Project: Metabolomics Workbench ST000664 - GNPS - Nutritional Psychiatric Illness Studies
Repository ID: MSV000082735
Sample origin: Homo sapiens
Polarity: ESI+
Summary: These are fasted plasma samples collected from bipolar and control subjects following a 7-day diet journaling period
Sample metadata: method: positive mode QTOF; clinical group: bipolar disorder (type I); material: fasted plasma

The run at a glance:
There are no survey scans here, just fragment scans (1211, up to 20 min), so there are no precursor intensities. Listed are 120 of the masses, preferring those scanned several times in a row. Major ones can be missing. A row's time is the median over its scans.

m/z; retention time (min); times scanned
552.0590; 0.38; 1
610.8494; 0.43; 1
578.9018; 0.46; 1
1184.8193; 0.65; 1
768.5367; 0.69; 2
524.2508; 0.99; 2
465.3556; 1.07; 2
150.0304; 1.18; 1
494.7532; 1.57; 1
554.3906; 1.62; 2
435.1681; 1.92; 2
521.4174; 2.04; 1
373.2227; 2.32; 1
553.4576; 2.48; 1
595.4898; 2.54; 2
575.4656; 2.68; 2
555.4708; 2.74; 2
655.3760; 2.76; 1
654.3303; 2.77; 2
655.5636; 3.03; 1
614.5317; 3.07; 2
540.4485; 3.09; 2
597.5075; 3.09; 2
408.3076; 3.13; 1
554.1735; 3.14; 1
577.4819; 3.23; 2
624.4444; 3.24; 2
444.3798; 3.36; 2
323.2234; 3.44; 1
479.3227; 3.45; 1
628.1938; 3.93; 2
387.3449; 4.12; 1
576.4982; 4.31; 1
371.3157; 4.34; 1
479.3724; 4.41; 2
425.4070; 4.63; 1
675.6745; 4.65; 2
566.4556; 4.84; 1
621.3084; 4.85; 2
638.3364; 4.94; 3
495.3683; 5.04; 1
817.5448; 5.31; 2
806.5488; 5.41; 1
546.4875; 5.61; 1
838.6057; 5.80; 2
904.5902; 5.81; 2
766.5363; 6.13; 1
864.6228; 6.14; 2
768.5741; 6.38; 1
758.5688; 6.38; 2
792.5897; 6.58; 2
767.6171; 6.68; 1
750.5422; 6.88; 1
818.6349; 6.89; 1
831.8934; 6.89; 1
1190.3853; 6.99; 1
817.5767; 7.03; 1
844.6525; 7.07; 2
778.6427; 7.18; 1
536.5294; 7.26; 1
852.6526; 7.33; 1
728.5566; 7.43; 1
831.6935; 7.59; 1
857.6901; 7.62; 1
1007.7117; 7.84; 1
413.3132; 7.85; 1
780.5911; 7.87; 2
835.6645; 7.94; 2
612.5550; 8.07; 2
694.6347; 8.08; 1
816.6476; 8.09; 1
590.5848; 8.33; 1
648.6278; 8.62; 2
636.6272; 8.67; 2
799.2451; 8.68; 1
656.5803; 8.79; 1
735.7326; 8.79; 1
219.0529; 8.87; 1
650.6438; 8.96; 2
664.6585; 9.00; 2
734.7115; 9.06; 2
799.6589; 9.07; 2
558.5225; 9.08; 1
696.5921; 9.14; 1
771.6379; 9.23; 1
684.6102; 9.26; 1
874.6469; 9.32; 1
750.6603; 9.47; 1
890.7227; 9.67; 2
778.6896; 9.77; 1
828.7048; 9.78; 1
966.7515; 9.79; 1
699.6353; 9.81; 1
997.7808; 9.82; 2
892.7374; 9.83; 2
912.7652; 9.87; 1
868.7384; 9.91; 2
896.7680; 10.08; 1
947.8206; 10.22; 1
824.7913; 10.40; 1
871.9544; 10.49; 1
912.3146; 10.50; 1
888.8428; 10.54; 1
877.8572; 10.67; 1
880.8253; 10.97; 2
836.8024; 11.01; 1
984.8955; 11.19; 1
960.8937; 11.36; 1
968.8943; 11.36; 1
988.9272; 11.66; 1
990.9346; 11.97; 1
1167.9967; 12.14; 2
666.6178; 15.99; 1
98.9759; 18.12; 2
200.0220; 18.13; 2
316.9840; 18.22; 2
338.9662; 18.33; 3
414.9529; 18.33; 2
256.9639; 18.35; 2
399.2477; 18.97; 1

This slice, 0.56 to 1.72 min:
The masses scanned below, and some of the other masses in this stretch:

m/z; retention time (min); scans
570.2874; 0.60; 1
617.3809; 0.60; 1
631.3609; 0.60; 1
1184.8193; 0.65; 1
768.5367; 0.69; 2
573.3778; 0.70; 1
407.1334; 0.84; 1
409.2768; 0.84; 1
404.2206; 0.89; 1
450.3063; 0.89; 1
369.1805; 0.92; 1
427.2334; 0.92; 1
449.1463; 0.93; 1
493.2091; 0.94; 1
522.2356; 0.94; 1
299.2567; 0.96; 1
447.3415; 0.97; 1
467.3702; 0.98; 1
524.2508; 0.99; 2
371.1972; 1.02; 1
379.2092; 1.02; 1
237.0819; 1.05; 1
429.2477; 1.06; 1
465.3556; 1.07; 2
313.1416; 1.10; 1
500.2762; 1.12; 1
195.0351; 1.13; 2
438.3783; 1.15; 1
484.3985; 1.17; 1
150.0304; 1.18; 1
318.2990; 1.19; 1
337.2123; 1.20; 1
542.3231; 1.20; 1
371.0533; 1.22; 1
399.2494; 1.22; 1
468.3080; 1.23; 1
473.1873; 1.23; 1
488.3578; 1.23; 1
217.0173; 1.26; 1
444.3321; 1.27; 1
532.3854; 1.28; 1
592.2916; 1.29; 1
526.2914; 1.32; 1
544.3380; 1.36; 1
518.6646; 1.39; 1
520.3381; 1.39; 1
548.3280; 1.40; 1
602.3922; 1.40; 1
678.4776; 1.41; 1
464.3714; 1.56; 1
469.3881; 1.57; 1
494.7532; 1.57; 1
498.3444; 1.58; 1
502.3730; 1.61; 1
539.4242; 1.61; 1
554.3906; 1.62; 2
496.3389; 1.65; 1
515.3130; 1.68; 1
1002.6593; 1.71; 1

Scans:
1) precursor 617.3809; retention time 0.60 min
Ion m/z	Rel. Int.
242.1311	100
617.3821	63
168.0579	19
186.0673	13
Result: Ranked ion formulas (unconfirmed): C39H53O6+, score 0.15.

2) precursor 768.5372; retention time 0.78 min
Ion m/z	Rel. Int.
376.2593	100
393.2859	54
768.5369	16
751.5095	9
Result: Best ion formula, uncertain: C42H70N7O6+. This ion alone may not settle the call.
Fragment ions:
768.5369 = precursor
751.5095 = C42H67N6O6+ (loss of NH3)
393.2859 = C21H37N4O3+
376.2593 = C21H34N3O3+

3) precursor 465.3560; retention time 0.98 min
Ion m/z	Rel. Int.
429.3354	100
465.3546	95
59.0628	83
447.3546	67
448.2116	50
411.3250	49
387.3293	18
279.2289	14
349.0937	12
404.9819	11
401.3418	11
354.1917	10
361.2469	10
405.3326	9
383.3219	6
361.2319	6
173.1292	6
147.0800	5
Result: C28H49O5+; most likely C28H48O5 as [M+H]+. No structure assigned.

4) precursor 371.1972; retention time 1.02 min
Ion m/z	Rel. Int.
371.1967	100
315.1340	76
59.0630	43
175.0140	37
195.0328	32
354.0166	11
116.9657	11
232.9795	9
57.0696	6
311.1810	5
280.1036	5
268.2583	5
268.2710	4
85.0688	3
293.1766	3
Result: Precursor loses C4H8 to 315.1340. Small ions: 57.0696 C4H9+.

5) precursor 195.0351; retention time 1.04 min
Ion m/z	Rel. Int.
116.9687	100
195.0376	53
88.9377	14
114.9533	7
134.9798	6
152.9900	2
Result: Reads as inorganic or metal-containing ion.

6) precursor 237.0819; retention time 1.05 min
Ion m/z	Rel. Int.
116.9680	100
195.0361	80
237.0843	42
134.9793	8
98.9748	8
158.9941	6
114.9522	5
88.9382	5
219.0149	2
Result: Reads as inorganic or metal-containing ion.

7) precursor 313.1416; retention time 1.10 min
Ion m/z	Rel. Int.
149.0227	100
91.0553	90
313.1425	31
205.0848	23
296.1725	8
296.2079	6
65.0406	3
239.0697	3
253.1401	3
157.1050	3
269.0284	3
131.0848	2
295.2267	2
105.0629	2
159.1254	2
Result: Likely Benzyl butyl phthalate, CCCCOC(=O)c1ccccc1C(=O)OCc1ccccc1 or a close isomer (C19H20O4, [M+H]+).
Structure candidates for C19H20O4 [M+H]+, most likely first:
0.46 Benzyl butyl phthalate, CCCCOC(=O)c1ccccc1C(=O)OCc1ccccc1
0.54 something else
Fragment ions:
313.1425 = precursor
205.0848 = C12H13O3+
149.0227 = C8H5O3+
91.0553 = C7H7+

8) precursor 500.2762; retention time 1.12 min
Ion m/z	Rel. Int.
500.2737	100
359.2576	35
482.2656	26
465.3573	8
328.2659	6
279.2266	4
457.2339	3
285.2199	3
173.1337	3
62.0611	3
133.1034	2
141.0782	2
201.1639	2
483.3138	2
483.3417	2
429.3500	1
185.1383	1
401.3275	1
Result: Precursor loses H2O to 482.2656, C2H8NO4P to 359.2576. Small ions: 173.1337 C13H17+, 62.0611 C2H8NO+. Ranked ion formulas (unconfirmed): C27H38N3O6+, score 0.14.

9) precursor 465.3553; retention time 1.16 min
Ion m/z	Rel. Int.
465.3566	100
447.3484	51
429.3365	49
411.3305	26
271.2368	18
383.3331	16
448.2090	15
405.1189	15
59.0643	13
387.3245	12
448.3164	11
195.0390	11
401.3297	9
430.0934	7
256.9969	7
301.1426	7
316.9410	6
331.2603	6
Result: Best ion formula, uncertain: C28H49O5+.

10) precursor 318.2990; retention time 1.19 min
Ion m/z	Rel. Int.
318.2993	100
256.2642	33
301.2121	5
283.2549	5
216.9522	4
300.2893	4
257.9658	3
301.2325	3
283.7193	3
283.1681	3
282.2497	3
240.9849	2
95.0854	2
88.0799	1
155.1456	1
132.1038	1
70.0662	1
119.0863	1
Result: C18H40NO3+; most likely C18H39NO3 as [M+H]+. No structure assigned.
Fragment ions:
318.2993 = precursor
300.2893 = C18H38NO2+ (loss of H2O)
256.2642 = C16H34NO+ (loss of C2H6O2)
95.0854 = C7H11+
70.0662 = C4H8N+

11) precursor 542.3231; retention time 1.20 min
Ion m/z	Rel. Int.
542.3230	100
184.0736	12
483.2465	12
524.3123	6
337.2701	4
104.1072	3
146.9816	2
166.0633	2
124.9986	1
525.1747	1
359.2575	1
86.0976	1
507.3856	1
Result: Best ion formula, uncertain: C28H49NO7P+.
Fragment ions:
542.3230 = precursor
524.3123 = C28H47NO6P+ (loss of H2O)
359.2575 = C23H35O3+
184.0736 = C5H15NO4P+
166.0633 = C5H13NO3P+
104.1072 = C5H14NO+
86.0976 = C5H12N+

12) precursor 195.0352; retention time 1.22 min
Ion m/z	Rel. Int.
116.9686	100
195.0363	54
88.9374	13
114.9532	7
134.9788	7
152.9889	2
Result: Reads as inorganic or metal-containing ion.

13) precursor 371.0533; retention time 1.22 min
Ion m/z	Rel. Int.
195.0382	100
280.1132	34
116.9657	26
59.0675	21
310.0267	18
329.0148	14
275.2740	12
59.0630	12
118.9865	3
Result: Reads as metal adduct ion. This scan alone may not settle the call.

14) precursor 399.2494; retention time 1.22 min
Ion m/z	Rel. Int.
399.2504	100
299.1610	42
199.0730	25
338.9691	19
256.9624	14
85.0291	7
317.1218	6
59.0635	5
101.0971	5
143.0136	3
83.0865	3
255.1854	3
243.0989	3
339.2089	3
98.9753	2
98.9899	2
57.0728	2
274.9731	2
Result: Tentatively Tri(butoxyethyl)phosphate, CCCCOCCOP(=O)(OCCOCCCC)OCCOCCCC (C18H39O7P, [M+H]+).
Structure candidates for C18H39O7P [M+H]+, most likely first:
0.65 Tri(butoxyethyl)phosphate, CCCCOCCOP(=O)(OCCOCCCC)OCCOCCCC
0.35 something else
Fragment ions:
399.2504 = precursor
299.1610 = C12H28O6P+
243.0989 = C8H20O6P+
199.0730 = C6H16O5P+
101.0971 = C6H13O+
85.0291 = C4H5O2+
83.0865 = C6H11+

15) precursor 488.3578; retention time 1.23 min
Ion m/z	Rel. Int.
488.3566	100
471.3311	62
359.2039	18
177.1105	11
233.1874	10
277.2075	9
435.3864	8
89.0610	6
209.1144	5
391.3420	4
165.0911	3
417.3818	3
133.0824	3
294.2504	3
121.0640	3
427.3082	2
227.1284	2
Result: [M+NH4]+ of C26H46O7, probably CC(C)(C)CC(C)(C)c1ccc(OCCOCCOCCOCCOCCOCCO)cc1. This scan alone may not settle the call.
Structure candidates for C26H46O7 [M+NH4]+, most likely first:
0.73 CC(C)(C)CC(C)(C)c1ccc(OCCOCCOCCOCCOCCOCCO)cc1
0.27 something else
Fragment ions:
488.3566 = precursor
471.3311 = C26H47O7+ (loss of NH3)
391.3420 = C22H47O5+ (loss of C4H3NO2)
165.0911 = C10H13O2+
121.0640 = C8H9O+

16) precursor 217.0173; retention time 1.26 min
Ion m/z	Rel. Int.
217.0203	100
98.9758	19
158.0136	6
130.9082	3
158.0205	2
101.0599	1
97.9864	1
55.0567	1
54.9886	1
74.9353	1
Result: Likely iron adduct ion: FeC10H11NO+.

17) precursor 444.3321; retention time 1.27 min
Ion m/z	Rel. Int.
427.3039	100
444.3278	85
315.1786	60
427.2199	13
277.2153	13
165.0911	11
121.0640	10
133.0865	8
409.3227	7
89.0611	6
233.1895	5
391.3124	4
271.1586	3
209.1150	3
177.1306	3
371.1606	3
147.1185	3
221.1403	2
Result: Ranked ion formulas (unconfirmed): C24H46NO6+, score 0.84. Top candidate: [M+NH4]+ of C24H42O6. Assuming C24H46NO6+: fragment formulas: 427.3039 C24H43O6+, 315.1786 C16H27O6+, 233.1895 C16H25O+, 165.0911 C10H13O2+, 121.0640 C8H9O+.

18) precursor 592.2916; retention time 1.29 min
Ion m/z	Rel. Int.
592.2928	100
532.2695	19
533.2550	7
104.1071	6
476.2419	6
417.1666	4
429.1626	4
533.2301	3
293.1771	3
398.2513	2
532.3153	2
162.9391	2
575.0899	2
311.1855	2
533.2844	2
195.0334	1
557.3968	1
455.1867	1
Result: Precursor loses C2H4O2 to 532.2695. Small ions: 104.1071 C5H14NO+. Possible markers: 104.1071 (choline).

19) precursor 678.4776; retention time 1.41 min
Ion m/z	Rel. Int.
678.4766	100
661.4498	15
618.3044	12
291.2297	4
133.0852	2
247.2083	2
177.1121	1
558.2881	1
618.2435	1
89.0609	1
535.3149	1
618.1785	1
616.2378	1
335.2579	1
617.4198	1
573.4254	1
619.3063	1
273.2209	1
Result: [M+NH4]+ of C35H64O11; a weak lead is CCCCCCCCCc1ccc(OCCOCCOCCOCCOCCOCCOCCOCCOCCOCCO)cc1 or something close to it.
Structure candidates for C35H64O11 [M+NH4]+, most likely first:
0.39 CCCCCCCCCc1ccc(OCCOCCOCCOCCOCCOCCOCCOCCOCCOCCO)cc1
0.07 CCCCCCC(C)(C)c1ccc(OCCOCCOCCOCCOCCOCCOCCOCCOCCOCCO)cc1
0.06 CC(C)CCCCCCc1ccc(OCCOCCOCCOCCOCCOCCOCCOCCOCCOCCO)cc1
0.05 CC(C)C(C)CC(C)(C)c1ccc(OCCOCCOCCOCCOCCOCCOCCOCCOCCOCCO)cc1
0.05 CCC(C)CCC(CC)c1ccc(OCCOCCOCCOCCOCCOCCOCCOCCOCCOCCO)cc1
0.38 something else
Fragment ions:
678.4766 = precursor
661.4498 = C35H65O11+ (loss of NH3)
535.3149 = C26H47O11+
335.2579 = C21H35O3+
273.2209 = C19H29O+
177.1121 = C8H17O4+
133.0852 = C6H13O3+
89.0609 = C4H9O2+

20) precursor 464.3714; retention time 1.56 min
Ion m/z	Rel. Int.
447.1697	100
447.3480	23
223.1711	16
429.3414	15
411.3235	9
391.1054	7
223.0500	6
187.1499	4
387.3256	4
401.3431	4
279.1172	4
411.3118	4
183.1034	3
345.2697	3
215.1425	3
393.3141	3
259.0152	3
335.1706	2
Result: Best ion formula, uncertain: C28H50NO4+. This scan alone may not settle the call. Much of the strong signal is not assigned to this ion.

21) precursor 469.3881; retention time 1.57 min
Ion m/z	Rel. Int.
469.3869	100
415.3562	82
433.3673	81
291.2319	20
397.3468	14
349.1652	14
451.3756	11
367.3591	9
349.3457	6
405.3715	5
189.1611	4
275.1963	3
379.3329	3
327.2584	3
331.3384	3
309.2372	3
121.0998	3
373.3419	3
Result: C28H53O5+; most likely C28H52O5 as [M+H]+. No structure assigned.
Fragment ions:
469.3869 = precursor
433.3673 = C28H49O3+ (loss of 2 H2O)
415.3562 = C28H47O2+ (loss of 3 H2O)
405.3715 = C27H49O2+ (loss of CH2O2 + H2O)
397.3468 = C28H45O+
367.3591 = C24H47O2+
349.3457 = C24H45O+

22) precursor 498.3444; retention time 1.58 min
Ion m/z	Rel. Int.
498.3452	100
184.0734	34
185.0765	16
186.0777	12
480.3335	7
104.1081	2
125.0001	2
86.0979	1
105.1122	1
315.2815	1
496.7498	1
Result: Best ion formula, uncertain: C24H51NO7P+. The selected precursor is its M+2 isotope peak.

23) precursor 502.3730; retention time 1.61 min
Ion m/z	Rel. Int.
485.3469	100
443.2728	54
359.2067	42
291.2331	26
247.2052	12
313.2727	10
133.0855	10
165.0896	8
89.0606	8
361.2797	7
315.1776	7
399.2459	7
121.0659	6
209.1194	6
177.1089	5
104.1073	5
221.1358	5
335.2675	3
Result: Precursor loses NH3 to 485.3469. Small ions: 121.0659 C8H9O+, 104.1073 C5H14NO+, 89.0606 C4H9O2+.

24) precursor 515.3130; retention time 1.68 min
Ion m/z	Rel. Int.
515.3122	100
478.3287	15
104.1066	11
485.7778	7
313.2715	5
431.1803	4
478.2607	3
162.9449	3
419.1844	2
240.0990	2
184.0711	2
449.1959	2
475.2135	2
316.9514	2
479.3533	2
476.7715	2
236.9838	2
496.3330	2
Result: Small ions: 104.1066 C5H14NO+. Possible markers: 104.1066 (choline).

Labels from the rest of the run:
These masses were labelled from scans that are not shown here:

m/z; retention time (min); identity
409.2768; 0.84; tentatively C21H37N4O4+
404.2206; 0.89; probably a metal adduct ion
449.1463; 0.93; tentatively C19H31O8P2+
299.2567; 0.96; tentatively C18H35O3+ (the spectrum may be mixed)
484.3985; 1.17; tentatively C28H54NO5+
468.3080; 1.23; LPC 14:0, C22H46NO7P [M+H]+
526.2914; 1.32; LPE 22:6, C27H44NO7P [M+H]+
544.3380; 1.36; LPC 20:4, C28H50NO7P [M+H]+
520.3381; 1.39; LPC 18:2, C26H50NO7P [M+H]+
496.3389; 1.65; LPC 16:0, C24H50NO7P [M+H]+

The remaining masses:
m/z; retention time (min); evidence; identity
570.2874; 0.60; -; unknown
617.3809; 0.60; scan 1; unknown
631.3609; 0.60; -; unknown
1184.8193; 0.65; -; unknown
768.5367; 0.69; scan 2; tentatively C42H70N7O6+
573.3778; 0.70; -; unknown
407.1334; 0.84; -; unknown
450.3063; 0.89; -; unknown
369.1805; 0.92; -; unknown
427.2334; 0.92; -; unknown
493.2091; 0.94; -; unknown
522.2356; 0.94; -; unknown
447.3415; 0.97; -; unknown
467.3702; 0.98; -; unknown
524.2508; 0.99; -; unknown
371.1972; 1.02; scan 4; unknown
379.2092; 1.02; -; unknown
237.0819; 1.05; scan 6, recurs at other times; probably an inorganic or metal-containing ion (perhaps background, or a peak's tail)
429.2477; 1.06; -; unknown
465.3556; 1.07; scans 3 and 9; probably C28H48O5 [M+H]+
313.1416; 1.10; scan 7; likely Benzyl butyl phthalate or an isomer, C19H20O4 [M+H]+, usually a lab contaminant
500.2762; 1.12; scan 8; unknown
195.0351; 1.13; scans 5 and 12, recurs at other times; probably an inorganic or metal-containing ion (perhaps background, or a peak's tail)
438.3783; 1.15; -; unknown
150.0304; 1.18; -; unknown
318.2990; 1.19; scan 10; probably C18H39NO3 [M+H]+
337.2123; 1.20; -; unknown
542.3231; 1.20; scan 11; tentatively C28H49NO7P+
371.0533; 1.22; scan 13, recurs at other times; probably a metal adduct ion (perhaps background, or a peak's tail)
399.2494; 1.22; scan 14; tentatively Tri(butoxyethyl)phosphate, C18H39O7P [M+H]+, usually a lab contaminant
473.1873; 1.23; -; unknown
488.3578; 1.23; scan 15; likely CC(C)(C)CC(C)(C)c1ccc(OCCOCCOCCOCCOCCOCCO)cc1, C26H46O7 [M+NH4]+, usually a lab contaminant
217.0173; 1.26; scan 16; probably an iron adduct ion
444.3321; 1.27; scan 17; unknown
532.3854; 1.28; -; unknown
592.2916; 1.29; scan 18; unknown
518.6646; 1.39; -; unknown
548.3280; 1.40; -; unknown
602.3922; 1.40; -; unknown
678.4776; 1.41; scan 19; tentatively CCCCCCCCCc1ccc(OCCOCCOCCOCCOCCOCCOCCOCCOCCOCCO)cc1 or an isomer, C35H64O11 [M+NH4]+, usually a lab contaminant
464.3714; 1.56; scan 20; tentatively C28H50NO4+ (the spectrum may be mixed)
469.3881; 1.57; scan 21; probably C28H52O5 [M+H]+
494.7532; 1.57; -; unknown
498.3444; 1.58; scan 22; perhaps an isotope peak of C24H51NO7P+
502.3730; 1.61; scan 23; unknown
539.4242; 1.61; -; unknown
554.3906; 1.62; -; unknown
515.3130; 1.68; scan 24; unknown
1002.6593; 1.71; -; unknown